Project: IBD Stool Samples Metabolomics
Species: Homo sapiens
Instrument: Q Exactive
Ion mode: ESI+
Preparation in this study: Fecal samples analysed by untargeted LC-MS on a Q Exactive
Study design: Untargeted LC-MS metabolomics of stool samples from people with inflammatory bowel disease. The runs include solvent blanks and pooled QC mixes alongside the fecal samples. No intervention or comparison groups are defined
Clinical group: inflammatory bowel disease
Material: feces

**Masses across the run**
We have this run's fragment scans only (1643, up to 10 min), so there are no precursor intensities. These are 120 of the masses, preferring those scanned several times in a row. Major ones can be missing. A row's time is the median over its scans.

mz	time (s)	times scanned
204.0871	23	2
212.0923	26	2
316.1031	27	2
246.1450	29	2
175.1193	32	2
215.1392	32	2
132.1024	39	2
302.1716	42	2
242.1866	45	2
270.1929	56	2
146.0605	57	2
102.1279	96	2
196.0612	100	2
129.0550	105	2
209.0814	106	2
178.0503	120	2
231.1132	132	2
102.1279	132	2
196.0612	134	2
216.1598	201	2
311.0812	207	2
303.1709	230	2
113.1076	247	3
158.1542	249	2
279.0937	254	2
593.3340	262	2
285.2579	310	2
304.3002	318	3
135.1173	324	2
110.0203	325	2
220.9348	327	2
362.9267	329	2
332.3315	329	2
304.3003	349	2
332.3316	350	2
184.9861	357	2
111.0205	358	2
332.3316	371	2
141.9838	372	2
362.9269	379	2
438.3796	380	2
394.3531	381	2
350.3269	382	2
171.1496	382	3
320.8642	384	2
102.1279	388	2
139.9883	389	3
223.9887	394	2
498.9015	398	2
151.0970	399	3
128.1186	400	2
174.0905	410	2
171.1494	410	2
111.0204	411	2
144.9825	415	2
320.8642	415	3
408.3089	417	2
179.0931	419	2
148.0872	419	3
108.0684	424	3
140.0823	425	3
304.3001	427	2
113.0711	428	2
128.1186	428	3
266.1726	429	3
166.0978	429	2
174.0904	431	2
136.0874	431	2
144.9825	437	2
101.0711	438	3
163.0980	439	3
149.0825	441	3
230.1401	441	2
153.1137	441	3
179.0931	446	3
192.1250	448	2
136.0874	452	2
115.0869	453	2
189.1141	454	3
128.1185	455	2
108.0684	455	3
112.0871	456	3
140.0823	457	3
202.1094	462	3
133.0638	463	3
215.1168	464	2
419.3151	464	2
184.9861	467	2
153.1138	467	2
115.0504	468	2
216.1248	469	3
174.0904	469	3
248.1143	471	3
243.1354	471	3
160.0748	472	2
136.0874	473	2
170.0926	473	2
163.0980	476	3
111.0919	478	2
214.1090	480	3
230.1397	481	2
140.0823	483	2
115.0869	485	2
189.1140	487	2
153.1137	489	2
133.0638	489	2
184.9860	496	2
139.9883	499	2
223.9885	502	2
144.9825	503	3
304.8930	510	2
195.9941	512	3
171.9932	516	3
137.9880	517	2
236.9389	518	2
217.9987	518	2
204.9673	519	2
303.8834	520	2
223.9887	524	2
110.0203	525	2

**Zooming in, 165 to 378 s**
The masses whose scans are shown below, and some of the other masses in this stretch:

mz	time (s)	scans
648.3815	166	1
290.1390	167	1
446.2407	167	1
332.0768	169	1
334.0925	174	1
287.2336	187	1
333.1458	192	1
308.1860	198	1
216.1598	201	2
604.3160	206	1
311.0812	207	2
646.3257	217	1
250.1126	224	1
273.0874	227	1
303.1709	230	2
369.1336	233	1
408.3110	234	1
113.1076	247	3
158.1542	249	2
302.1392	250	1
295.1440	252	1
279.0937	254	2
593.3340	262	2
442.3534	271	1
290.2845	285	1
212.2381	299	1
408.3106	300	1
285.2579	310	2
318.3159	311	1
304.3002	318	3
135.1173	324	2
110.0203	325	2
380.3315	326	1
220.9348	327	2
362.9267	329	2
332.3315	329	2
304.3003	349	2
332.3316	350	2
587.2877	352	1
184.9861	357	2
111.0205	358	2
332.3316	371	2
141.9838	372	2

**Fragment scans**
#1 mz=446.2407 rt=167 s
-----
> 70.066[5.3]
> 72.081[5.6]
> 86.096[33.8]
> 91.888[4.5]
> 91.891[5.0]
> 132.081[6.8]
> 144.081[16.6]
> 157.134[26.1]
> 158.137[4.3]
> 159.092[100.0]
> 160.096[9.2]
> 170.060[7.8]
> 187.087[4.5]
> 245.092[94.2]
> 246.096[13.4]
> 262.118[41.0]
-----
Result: Likely formula C22H31N5O5 ([M+H]+, ion C22H32N5O5+). (p = 0.99). Class: Polypeptides.
Chance of each structure for C22H31N5O5 [M+H]+:
CC(C)CC(NC(=O)C(C)N)C(=O)NC(Cc1c[nH]c2ccccc12)C(=O)NCC(=O)O (in silico), p=7%
CCC(C)C(NC(=O)C(C)N)C(=O)NC(Cc1c[nH]c2ccccc12)C(=O)NCC(=O)O (in silico), p=3%
not listed, p=90%
Assigned peaks:
70.066: C4H8N+
72.081: C4H10N+
86.096: C5H12N+
132.081: C9H10N+
144.081: C10H10N+
157.134: C8H17N2O+
159.092: C10H11N2+
170.060: C11H8NO+
187.087: C11H11N2O+
245.092: C13H13N2O3+
262.118: C13H16N3O3+ (C9H16N2O2 lost)

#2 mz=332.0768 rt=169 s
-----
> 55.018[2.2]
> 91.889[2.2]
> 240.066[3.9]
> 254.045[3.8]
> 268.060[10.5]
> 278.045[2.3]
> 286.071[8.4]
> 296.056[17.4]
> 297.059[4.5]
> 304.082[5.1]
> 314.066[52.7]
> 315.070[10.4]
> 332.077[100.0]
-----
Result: The ion is C16H14NO7+. (p = 1.00).
Assigned peaks:
55.018: C3H3O+
240.066: C14H10NO3+ (C2H4O4 lost)
254.045: C14H8NO4+ (C2H6O3 lost)
268.060: C15H10NO4+ (CH2O2 + H2O lost)
286.071: C15H12NO5+ (CH2O2 lost)
296.056: C16H10NO5+ (2 H2O lost)
304.082: C15H14NO6+ (CO lost)
314.066: C16H12NO6+ (H2O lost)
332.077: precursor

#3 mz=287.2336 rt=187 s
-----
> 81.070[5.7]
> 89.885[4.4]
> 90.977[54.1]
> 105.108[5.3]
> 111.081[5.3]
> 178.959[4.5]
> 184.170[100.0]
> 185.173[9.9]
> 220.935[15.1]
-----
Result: Tentatively carboxymethyl-dimethyl-[3-(octanoylamino)propyl]azanium, CCCCCCCC(=O)NCCC[N+](C)(C)CC(=O)[O-] (C15H30N2O3, [M+H]+). (p = 0.60). Class: Carboxylic acids and derivatives. Another ion of the same compound would help confirm this.
Assigned peaks:
81.070: C6H9+
111.081: C7H11O+ (C8H20N2O2 lost)
184.170: C11H22NO+ (C4H9NO2 lost)

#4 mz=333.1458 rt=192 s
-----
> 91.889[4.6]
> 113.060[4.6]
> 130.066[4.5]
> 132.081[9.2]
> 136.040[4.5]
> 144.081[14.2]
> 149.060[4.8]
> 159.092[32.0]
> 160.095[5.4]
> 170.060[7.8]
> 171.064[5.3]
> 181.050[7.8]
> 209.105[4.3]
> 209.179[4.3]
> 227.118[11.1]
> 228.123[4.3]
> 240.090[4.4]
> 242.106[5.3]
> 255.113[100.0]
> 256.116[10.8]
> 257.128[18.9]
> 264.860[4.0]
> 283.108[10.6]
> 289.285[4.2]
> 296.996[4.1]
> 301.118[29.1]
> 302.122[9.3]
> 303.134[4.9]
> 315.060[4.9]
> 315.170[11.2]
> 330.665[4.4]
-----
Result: Likely formula C17H20N2O5 ([M+H]+, ion C17H21N2O5+). (p = 0.74). Class: Carboxylic acids and derivatives.
Assigned peaks:
113.060: C6H9O2+
130.066: C9H8N+
132.081: C9H10N+
136.040: C7H6NO2+ (C10H15NO3 lost)
144.081: C10H10N+ (C7H11NO5 lost)
149.060: C9H9O2+ (C8H12N2O3 lost)
159.092: C10H11N2+ (C7H10O5 lost)
170.060: C11H8NO+ (C6H13NO4 lost)
181.050: C9H9O4+ (C8H12N2O lost)
227.118: C14H15N2O+ (C3H6O4 lost)
255.113: C15H15N2O2+ (C2H6O3 lost)
257.128: C15H17N2O2+ (C2H4O3 lost)
283.108: C16H15N2O3+
301.118: C16H17N2O4+ (CH4O lost)

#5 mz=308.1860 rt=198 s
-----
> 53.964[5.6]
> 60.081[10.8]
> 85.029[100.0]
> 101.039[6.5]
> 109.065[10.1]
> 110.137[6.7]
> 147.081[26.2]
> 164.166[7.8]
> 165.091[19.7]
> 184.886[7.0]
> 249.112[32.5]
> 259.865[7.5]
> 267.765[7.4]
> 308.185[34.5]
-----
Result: Likely formula C17H25NO4 ([M+H]+, ion C17H26NO4+). (p = 0.70).
Chance of each structure for C17H25NO4 [M+H]+:
CC(C)c1ccc(C(=O)OC(CC(=O)[O-])C[N+](C)(C)C)cc1 (in silico), p=13%
CCCc1ccc(C(=O)OC(CC(=O)[O-])C[N+](C)(C)C)cc1 (in silico), p=4%
not listed, p=83%
Assigned peaks:
60.081: C3H10N+
85.029: C4H5O2+
101.039: C8H5+
109.065: C7H9O+ (C10H17NO3 lost)
147.081: C10H11O+ (C7H15NO3 lost)
165.091: C10H13O2+ (C7H13NO2 lost)
249.112: C14H17O4+ (C3H9N lost)
308.185: precursor

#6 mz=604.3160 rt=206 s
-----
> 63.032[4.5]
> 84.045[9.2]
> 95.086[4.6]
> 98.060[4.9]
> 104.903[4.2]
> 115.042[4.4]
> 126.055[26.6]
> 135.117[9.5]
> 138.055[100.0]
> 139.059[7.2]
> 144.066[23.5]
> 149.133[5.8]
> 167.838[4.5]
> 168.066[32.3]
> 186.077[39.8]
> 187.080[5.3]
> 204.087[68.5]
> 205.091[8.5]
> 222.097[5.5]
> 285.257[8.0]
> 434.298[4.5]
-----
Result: Low-mass fragments fit 168.066 C8H10NO3+, 149.133 C11H17+, 144.066 C6H10NO3+, 138.055 C7H8NO2+, 135.117 C10H15+, 126.055 C6H8NO2+, 84.045 C4H6NO+.

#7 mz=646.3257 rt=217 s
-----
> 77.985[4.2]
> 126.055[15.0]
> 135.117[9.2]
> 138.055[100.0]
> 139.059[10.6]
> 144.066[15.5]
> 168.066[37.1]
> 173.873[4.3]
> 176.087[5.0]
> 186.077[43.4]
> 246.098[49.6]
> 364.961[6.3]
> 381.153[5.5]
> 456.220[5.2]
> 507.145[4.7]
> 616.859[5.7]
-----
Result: Low-mass fragments fit 168.066 C8H10NO3+, 144.066 C6H10NO3+, 138.055 C7H8NO2+, 135.117 C10H15+, 126.055 C6H8NO2+.

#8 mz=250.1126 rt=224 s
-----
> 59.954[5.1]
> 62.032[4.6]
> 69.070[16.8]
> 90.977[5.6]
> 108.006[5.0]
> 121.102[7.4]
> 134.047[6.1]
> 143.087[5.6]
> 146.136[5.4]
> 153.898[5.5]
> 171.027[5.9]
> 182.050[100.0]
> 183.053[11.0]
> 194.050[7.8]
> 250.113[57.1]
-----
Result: Tentatively N-(3-methylbut-2-enyl)-2-methylsulfanyl-7H-purin-6-amine, CSc1nc(NCC=C(C)C)c2[nH]cnc2n1 (C11H15N5S, [M+H]+). (p = 0.59).
Chance of each structure for C11H15N5S [M+H]+:
N-(3-methylbut-2-enyl)-2-methylsulfanyl-7H-purin-6-amine, CSc1nc(NCC=C(C)C)c2[nH]cnc2n1, p=59%
not listed, p=41%
Assigned peaks:
69.070: C5H9+ (C6H7N5S lost)
134.047: C5H4N5+ (C6H12S lost)
182.050: C6H8N5S+ (C5H8 lost)
194.050: C7H8N5S+ (C4H8 lost)
250.113: precursor

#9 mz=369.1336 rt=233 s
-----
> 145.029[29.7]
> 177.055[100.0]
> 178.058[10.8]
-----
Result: Likely curcumin, COc1cc(C=CC(=O)CC(=O)C=Cc2ccc(O)c(OC)c2)ccc1O (C21H20O6, [M+H]+). (p = 0.86). Class: Diarylheptanoids.
Chance of each structure for C21H20O6 [M+H]+:
curcumin, COc1cc(C=CC(=O)CC(=O)C=Cc2ccc(O)c(OC)c2)ccc1O, p=86%
COc1ccc(C=CC(=O)CC(=O)C=Cc2cccc(O)c2OC)cc1O, p=3%
not listed, p=11%
Assigned peaks:
145.029: C9H5O2+
177.055: C10H9O3+ feruloyl acylium

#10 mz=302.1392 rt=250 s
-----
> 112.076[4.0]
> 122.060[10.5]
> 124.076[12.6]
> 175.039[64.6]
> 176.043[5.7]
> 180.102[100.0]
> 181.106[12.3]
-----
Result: Likely formula C17H19NO4 ([M+H]+, ion C17H20NO4+). (p = 0.88).
Chance of each structure for C17H19NO4 [M+H]+:
CC(=O)C(=Cc1ccc2c(c1)OCO2)C(=O)N1CCCCC1 (in silico), p=15%
not listed, p=85%
Assigned peaks:
112.076: C6H10NO+ (C11H10O3 lost)
122.060: C7H8NO+ (C10H12O3 lost)
124.076: C7H10NO+ (C10H10O3 lost)
175.039: C10H7O3+ (C7H13NO lost)
180.102: C10H14NO2+ (C7H6O2 lost)

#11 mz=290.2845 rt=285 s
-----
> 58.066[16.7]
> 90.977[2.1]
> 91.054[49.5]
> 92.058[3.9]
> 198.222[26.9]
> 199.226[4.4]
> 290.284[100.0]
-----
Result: [M]+ of C20H36N; probably benzyl-dimethyl-undecylazanium, CCCCCCCCCCC[N+](C)(C)Cc1ccccc1 or a near isomer. (p = 0.73). Class: Benzene and substituted derivatives.
Assigned peaks:
58.066: C3H8N+
91.054: C7H7+ (C13H29N lost)
198.222: C13H28N+ (C7H8 lost)
290.284: precursor

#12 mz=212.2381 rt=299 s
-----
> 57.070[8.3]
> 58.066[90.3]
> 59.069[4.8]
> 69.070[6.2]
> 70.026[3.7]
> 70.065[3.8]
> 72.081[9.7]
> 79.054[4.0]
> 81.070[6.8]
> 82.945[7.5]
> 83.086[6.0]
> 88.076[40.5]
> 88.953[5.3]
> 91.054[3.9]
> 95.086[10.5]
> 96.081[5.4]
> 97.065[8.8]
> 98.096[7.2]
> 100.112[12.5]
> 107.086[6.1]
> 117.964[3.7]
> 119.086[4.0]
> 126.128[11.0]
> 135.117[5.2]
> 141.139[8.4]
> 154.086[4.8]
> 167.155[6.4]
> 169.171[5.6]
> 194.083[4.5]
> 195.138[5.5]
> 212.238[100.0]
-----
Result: Tentative composition C14H30N+. May be an in-source fragment. (p = 0.69).
Assigned peaks:
57.070: C4H9+ (C10H21N lost)
58.066: C3H8N+ (C11H22 lost)
69.070: C5H9+ (C9H21N lost)
70.065: C4H8N+ (C10H22 lost)
72.081: C4H10N+ (C10H20 lost)
81.070: C6H9+
83.086: C6H11+ (C8H19N lost)
95.086: C7H11+
98.096: C6H12N+ (C8H18 lost)
100.112: C6H14N+ (C8H16 lost)
126.128: C8H16N+ (C6H14 lost)
212.238: precursor

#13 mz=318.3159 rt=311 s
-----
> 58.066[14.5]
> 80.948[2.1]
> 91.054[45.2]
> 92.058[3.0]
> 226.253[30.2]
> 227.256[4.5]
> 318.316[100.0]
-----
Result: Tentative composition C22H40N+. This spectrum alone may not be enough to confirm it. (p = 0.68).
Chance of each structure for C22H40N [M]+:
Benzalkonium, CCCCCCCCCCCCC[N+](C)(C)Cc1ccccc1, p=49%
not listed, p=51%
Assigned peaks:
58.066: C3H8N+
91.054: C7H7+
226.253: C15H32N+ (C7H8 lost)
318.316: precursor

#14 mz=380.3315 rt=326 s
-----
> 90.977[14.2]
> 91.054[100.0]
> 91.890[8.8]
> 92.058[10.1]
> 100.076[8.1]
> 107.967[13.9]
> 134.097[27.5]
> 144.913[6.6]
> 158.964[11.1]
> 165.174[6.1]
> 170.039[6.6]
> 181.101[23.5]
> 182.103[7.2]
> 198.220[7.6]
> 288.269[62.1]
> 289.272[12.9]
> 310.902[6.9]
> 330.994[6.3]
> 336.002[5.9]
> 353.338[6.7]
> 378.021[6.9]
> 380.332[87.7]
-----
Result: Low-mass fragments fit 134.097 C9H12N+, 100.076 C5H10NO+, 91.054 C7H7+. Commonly read as 91.054 (benzyl or tropylium), though other structures fit. Formula candidates: C27H42N+ 0.27.

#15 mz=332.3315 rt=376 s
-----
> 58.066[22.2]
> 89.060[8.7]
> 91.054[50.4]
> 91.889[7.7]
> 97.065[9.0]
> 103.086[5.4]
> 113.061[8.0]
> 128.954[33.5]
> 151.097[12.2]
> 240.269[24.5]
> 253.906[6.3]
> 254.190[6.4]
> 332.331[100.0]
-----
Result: Low-mass fragments fit 97.065 C6H9O+, 91.054 C7H7+, 89.060 C4H9O2+, 58.066 C3H8N+. Commonly read as 91.054 (benzyl or tropylium), 89.060 (polyethylene glycol unit), though other structures fit.

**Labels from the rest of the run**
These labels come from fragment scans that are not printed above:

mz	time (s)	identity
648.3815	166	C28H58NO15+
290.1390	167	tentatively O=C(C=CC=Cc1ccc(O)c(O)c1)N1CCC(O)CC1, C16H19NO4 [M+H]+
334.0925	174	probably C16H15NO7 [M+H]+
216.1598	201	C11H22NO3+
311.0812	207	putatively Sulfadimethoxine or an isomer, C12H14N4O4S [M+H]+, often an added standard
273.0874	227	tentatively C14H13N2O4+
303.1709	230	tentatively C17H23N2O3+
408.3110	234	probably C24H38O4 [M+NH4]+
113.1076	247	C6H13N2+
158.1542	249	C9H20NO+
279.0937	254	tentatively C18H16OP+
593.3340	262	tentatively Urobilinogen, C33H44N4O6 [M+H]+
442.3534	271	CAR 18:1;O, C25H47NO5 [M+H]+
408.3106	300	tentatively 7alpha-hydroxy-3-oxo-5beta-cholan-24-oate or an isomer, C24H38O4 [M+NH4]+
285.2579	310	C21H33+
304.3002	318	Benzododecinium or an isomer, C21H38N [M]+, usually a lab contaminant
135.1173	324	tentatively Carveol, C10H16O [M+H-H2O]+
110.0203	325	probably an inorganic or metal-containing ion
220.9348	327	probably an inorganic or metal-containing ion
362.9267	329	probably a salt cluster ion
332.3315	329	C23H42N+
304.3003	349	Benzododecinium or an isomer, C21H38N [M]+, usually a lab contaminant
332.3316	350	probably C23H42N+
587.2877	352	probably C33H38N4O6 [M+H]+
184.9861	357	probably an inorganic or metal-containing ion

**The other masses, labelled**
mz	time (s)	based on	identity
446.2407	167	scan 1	probably C22H31N5O5 [M+H]+
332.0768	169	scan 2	C16H14NO7+
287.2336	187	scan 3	tentatively carboxymethyl-dimethyl-[3-(octanoylamino)propyl]azanium, C15H30N2O3 [M+H]+, usually a lab contaminant
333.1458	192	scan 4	probably C17H20N2O5 [M+H]+
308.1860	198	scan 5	probably C17H25NO4 [M+H]+
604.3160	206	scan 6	unlabelled
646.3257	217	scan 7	unlabelled
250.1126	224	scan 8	tentatively N-(3-methylbut-2-enyl)-2-methylsulfanyl-7H-purin-6-amine, C11H15N5S [M+H]+
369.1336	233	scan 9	likely curcumin, C21H20O6 [M+H]+
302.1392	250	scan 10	probably C17H19NO4 [M+H]+
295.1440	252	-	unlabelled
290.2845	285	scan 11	likely benzyl-dimethyl-undecylazanium or an isomer, C20H36N [M]+, usually a lab contaminant
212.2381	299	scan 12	tentatively C14H30N+
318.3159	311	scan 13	tentatively C22H40N+
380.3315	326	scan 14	unlabelled
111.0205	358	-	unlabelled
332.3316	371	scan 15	unlabelled
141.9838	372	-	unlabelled